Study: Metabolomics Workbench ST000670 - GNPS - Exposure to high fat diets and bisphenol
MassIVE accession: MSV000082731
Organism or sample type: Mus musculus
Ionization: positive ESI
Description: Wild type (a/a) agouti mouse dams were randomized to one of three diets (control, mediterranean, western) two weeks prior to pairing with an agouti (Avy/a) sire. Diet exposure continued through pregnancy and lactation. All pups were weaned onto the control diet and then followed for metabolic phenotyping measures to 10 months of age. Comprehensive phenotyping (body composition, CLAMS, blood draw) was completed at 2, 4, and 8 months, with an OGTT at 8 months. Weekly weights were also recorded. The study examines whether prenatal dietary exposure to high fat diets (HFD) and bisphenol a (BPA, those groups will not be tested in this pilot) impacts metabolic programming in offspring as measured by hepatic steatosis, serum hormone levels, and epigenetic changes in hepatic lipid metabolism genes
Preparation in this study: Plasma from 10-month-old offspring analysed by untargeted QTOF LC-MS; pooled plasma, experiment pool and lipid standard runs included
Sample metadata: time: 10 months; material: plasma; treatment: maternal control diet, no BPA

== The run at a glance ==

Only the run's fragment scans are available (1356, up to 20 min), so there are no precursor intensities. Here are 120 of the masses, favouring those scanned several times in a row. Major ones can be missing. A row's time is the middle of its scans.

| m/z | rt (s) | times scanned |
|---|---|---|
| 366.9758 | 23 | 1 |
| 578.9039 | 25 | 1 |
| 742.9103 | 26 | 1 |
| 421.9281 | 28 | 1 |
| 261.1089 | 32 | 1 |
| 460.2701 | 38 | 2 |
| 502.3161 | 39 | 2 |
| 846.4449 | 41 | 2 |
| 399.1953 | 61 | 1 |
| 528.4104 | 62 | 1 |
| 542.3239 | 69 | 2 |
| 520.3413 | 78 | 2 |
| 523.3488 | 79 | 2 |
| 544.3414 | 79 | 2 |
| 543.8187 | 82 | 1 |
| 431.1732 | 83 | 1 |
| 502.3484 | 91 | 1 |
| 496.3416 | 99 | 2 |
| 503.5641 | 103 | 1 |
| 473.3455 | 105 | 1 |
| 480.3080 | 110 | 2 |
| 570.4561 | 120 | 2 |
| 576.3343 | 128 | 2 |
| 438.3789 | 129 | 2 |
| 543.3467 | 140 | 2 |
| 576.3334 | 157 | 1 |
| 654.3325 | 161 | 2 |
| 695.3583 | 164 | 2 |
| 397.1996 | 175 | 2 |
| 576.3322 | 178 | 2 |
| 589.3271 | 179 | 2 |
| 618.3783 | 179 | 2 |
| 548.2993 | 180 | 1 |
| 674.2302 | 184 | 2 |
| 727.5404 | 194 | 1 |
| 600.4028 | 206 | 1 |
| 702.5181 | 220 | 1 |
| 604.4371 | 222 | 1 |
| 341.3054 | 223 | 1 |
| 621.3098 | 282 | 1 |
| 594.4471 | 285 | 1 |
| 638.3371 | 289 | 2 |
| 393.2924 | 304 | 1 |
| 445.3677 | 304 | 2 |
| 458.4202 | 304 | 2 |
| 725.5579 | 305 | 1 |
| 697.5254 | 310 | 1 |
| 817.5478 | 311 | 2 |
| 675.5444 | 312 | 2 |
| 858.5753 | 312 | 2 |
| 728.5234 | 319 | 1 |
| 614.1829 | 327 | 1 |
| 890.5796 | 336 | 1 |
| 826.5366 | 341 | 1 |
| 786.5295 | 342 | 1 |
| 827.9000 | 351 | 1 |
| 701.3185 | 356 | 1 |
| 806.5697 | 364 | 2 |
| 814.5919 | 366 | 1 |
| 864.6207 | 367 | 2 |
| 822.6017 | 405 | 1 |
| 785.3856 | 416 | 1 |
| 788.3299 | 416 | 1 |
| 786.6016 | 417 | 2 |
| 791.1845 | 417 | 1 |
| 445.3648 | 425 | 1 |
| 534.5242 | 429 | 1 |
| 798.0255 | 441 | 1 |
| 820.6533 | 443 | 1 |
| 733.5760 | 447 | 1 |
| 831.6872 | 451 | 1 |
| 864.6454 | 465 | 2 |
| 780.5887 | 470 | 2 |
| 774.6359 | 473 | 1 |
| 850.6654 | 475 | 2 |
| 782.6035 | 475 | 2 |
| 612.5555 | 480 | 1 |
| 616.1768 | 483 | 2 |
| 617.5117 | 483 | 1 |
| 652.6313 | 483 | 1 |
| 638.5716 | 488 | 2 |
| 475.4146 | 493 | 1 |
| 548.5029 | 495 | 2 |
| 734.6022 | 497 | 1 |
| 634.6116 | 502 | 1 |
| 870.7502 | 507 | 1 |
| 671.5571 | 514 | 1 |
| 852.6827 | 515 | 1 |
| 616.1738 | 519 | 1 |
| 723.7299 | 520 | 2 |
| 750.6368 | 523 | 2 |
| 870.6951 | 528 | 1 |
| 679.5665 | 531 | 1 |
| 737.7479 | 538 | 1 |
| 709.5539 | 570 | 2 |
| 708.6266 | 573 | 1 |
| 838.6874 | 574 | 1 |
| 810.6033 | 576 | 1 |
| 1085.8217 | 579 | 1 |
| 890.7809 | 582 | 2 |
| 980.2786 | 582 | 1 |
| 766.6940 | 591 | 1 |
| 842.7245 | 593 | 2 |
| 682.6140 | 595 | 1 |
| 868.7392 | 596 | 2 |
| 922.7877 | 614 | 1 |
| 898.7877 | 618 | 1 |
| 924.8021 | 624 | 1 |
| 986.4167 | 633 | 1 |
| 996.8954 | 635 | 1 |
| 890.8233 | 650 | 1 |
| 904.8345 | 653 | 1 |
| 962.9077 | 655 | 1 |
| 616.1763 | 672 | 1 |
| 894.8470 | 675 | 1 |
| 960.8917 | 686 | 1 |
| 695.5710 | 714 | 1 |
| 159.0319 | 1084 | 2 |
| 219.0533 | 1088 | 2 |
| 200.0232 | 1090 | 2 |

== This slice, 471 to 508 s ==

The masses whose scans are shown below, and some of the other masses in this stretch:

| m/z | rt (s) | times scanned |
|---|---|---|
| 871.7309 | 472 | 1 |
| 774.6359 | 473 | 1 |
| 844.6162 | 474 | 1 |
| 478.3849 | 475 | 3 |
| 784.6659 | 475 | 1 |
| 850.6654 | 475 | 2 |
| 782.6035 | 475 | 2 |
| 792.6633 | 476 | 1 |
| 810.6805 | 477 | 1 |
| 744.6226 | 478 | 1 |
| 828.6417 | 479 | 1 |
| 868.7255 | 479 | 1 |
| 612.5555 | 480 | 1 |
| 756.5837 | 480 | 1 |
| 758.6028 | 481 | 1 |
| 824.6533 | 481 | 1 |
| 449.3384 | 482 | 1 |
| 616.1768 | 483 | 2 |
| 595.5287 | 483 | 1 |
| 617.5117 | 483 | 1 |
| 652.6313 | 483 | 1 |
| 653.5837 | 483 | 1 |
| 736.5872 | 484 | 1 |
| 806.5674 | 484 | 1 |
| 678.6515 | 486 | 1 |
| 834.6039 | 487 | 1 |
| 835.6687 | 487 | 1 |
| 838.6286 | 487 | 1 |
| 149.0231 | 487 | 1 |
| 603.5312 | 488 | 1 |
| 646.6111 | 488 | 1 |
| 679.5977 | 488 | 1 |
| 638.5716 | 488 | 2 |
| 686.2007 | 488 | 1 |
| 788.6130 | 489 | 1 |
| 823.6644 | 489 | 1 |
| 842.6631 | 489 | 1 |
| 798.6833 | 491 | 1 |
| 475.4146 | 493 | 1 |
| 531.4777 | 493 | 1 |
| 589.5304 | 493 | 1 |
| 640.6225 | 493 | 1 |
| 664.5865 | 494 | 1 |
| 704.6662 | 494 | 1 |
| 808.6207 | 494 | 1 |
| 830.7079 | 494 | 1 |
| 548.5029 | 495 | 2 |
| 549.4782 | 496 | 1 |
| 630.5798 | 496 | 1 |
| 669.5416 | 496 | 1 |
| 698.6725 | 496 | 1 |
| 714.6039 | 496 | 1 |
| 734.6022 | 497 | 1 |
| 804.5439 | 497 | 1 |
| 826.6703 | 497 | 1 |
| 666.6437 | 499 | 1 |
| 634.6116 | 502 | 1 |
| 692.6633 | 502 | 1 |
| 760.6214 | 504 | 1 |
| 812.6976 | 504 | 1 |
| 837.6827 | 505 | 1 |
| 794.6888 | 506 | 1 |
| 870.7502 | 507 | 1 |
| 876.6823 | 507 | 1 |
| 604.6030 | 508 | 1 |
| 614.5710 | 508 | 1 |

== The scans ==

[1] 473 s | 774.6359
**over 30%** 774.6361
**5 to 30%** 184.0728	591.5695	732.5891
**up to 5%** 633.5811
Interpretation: ether phosphatidylcholine; PC O-36:1; C44H88NO7P; [M+H]+. Sum composition; the individual chains are not resolved.

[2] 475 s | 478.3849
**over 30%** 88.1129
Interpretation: Ion formula probably C29H52NO4+. This scan alone may not settle the call.

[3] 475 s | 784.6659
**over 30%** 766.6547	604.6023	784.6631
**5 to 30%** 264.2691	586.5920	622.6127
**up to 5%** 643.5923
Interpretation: Assigned product ions: 766.6547 C46H88NO7+, 604.6023 C40H78NO2+. Likely formula C46H89NO8 ([M+H]+, ion C46H90NO8+).

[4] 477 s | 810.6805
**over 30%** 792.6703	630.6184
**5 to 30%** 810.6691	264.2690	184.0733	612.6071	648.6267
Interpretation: Assigned product ions: 792.6703 C48H90NO7+, 630.6184 C42H80NO2+, 612.6071 C42H78NO+, 264.2690 C18H34N+. Tentatively the lipid HexCer 42:2;O2 (C48H91NO8, [M+H]+).

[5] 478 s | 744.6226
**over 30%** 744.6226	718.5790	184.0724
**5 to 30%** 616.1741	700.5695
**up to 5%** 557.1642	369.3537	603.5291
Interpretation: Ion formula probably C43H87NO6P+. This scan alone may not settle the call.

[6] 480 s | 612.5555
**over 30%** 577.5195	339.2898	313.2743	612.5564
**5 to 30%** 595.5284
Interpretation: The fragments point to diacylglycerol: DG 16:0_18:1, C37H70O5, [M+NH4]+. Chain lengths come from the fragments; sn-positions and double-bond positions are open.

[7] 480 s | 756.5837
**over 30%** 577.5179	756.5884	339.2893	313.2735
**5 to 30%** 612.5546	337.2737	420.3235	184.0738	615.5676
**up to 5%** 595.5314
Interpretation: Fragments: 577.5179 C37H69O4+, 339.2893 C21H39O3+, 313.2735 C19H37O3+. Ion formula probably C43H83NO7P+.

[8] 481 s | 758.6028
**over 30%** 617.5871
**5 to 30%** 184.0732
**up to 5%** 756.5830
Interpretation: Ion formula probably C43H85NO7P+. Likely class: Glycerophospholipids.

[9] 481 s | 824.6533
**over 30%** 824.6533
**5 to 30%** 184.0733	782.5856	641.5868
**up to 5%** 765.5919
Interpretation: Likely formula C48H90NO7P ([M+H]+, ion C48H91NO7P+). Likely class: Glycerophospholipids.

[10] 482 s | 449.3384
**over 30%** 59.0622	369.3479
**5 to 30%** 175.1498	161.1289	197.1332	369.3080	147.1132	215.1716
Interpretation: Ion formula probably C31H45O2+. May be an in-source fragment.

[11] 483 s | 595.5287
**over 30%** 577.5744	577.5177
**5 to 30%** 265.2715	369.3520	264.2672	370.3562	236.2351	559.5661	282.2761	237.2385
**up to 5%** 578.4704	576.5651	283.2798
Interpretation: Appears at about the same time as scan 6, and together they fit one molecule, C37H70O5, as [M+NH4]+ there and [M+H]+ here. The ion is then C37H71O5+.

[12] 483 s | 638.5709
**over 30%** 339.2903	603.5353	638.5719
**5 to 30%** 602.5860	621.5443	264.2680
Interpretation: Assigned product ions: 603.5353 C39H71O4+, 339.2903 C21H39O3+. The fragments point to diacylglycerol: DG 18:1_18:1, C39H72O5, [M+NH4]+.

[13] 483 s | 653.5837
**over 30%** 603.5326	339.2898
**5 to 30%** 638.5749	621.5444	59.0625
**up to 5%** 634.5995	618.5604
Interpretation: Likely formula C39H73NO5 ([M+NH4]+, ion C39H77N2O5+).

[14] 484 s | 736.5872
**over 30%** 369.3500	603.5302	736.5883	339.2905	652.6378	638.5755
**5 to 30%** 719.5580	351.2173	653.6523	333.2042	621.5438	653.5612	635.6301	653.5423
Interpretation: Assigned ions: 719.5580 C47H75O5+, 603.5302 C39H71O4+, 369.3500 C27H45+, 339.2905 C21H39O3+. Ion formula probably C47H78NO5+.

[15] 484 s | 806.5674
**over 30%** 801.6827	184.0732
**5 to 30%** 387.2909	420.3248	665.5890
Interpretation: Ion formula probably C46H81NO8P+.

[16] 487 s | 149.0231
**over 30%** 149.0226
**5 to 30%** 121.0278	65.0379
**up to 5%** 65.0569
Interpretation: Fragments: 121.0278 C7H5O2+, 65.0379 C5H5+. Ion formula C8H5O3+; adduct and structure open. May be an in-source fragment.

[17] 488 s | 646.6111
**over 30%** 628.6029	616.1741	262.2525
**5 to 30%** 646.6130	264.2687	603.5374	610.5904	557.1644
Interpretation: Assigned product ions: 628.6029 C42H78NO2+, 610.5904 C42H76NO+, 264.2687 C18H34N+, 262.2525 C18H32N+. Likely formula C42H79NO3 ([M+H]+, ion C42H80NO3+). Likely class: Sphingolipids.

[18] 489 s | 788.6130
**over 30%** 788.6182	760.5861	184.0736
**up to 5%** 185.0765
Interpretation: PC 36:1, C44H86NO8P, [M+H]+; phosphatidylcholine by its class-specific fragments.

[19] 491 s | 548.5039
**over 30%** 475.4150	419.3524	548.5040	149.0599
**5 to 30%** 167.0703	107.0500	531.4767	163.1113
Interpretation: Ion formula C35H66NO3+; adduct and structure open.

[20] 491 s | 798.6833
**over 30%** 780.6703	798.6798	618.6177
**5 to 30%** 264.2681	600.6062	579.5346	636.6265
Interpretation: Ion formula C47H92NO8+; adduct and structure open.

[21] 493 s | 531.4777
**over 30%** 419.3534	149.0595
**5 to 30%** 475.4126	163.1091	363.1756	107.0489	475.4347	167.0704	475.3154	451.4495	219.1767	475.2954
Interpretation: Peaks explained: 475.4126 C31H55O3+, 419.3534 C27H47O3+, 149.0595 C9H9O2+. [M+H]+ of C35H62O3; probably Irganox 1076, CCCCCCCCCCCCCCCCCCOC(=O)CCc1cc(C(C)(C)C)c(O)c(C(C)(C)C)c1 or a near isomer.

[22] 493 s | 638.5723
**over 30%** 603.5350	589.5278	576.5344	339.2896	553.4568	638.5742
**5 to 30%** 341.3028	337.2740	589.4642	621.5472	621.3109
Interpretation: Ion formula C39H76NO5+; adduct and structure open.

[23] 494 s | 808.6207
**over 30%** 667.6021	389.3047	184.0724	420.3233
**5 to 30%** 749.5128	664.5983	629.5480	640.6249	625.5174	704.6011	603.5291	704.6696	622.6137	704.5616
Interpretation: Ion formula C47H87NO7P+; adduct and structure open.

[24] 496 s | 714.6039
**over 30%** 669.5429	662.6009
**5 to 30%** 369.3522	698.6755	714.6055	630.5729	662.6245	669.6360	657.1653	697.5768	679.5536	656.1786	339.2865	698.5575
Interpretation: Ion formula probably C45H80NO5+.

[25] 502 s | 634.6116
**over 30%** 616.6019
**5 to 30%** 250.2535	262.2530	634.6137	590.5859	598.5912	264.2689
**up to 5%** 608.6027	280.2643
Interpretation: Ion formula C41H80NO3+; adduct and structure open.

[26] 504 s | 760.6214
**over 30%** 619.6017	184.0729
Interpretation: Ion formula C43H87NO7P+; adduct and structure open.

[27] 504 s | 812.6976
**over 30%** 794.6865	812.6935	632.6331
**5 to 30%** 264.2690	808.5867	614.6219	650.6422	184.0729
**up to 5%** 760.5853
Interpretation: Assigned product ions: 794.6865 C48H92NO7+, 650.6422 C42H84NO3+, 632.6331 C42H82NO2+, 614.6219 C42H80NO+, 264.2690 C18H34N+. Likely formula C48H93NO8 ([M+H]+, ion C48H94NO8+).

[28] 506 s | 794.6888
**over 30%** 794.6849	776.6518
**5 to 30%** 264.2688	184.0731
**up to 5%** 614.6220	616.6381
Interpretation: Comes out with scan 27, and together they fit one molecule, C48H93NO8, as [M+H]+ there and [M+H-H2O]+ here. Likely the lipid HexCer 42:1;O2 (C48H93NO8, [M+H-H2O]+).

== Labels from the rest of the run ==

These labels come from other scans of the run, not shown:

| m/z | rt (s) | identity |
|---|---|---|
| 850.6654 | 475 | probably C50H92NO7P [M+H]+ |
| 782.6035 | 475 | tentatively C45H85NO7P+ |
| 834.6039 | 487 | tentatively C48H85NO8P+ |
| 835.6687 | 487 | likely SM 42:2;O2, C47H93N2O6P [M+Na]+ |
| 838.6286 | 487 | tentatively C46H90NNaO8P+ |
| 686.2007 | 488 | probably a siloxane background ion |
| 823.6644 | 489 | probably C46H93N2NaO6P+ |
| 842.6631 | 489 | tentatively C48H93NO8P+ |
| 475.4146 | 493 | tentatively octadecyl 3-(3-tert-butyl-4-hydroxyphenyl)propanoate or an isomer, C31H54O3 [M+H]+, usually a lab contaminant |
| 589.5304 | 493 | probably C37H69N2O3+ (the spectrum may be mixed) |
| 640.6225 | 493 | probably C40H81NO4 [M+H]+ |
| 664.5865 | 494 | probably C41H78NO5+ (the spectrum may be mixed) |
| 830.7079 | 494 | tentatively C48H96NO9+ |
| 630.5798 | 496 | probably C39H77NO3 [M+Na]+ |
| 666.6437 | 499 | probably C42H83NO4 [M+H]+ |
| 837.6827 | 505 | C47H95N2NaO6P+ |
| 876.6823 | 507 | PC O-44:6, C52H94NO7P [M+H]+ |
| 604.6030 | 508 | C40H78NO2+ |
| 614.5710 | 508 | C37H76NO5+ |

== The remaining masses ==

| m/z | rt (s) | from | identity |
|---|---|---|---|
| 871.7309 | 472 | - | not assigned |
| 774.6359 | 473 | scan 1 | PC O-36:1, C44H88NO7P [M+H]+ |
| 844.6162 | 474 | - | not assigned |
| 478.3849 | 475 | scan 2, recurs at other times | tentatively C29H52NO4+ (perhaps background, or a peak's tail) |
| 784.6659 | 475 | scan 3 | probably C46H89NO8 [M+H]+ |
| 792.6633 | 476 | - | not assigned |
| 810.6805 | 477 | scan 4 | tentatively HexCer 42:2;O2, C48H91NO8 [M+H]+ |
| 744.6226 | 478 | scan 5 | tentatively C43H87NO6P+ |
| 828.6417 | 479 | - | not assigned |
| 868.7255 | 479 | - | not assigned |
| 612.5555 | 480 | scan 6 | DG 16:0_18:1, C37H70O5 [M+NH4]+ |
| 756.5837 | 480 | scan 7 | tentatively C43H83NO7P+ |
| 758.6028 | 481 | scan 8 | tentatively C43H85NO7P+ |
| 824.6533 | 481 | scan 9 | probably C48H90NO7P [M+H]+ |
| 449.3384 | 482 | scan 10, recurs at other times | tentatively C31H45O2+ (perhaps background, or a peak's tail) |
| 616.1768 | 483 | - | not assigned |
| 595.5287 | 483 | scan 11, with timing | probably [M+H]+ of the molecule that gives 612.5555 (DG 16:0_18:1) |
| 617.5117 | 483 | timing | probably [M+Na]+ of the molecule that gives 612.5555 (DG 16:0_18:1) |
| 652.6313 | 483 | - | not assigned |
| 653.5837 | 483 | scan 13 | probably C39H73NO5 [M+NH4]+ |
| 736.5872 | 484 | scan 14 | tentatively C47H78NO5+ |
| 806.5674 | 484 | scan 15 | tentatively C46H81NO8P+ |
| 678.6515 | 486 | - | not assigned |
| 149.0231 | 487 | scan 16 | C8H5O3+ |
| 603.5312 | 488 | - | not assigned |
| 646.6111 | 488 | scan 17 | probably C42H79NO3 [M+H]+ |
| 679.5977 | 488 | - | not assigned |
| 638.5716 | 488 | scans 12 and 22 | DG 18:1_18:1, C39H72O5 [M+NH4]+ |
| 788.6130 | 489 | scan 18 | PC 36:1, C44H86NO8P [M+H]+ |
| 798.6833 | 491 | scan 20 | C47H92NO8+ |
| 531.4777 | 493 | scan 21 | likely Irganox 1076 or an isomer, C35H62O3 [M+H]+, usually a lab contaminant |
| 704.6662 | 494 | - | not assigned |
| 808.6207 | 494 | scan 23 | C47H87NO7P+ |
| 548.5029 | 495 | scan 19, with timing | probably [M+NH4]+ of the molecule that gives 531.4777 (likely Irganox 1076 or an isomer), usually a lab contaminant |
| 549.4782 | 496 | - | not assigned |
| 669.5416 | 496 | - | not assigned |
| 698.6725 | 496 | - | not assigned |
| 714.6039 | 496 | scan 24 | tentatively C45H80NO5+ |
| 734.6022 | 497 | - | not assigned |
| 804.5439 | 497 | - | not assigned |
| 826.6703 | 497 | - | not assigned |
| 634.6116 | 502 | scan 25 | C41H80NO3+ |
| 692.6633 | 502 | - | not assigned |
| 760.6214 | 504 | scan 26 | C43H87NO7P+ |
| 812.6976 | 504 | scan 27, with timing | probably [M+H]+ of the molecule that gives 794.6888 (likely HexCer 42:1;O2) |
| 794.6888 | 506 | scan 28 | likely HexCer 42:1;O2, C48H93NO8 [M+H-H2O]+ |
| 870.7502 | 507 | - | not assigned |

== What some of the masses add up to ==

- At 480 s, 3 masses probably come from one molecule, DG 16:0_18:1 (C37H70O5): 612.5555 [M+NH4]+, 595.5287 [M+H]+ and 617.5117 [M+Na]+.
- At 493 s, 2 masses probably come from one molecule, likely Irganox 1076 or an isomer (C35H62O3), usually a lab contaminant: 531.4777 [M+H]+ and 548.5029 [M+NH4]+.
- At 506 s, 2 masses probably come from one molecule, likely HexCer 42:1;O2 (C48H93NO8): 794.6888 [M+H-H2O]+ and 812.6976 [M+H]+.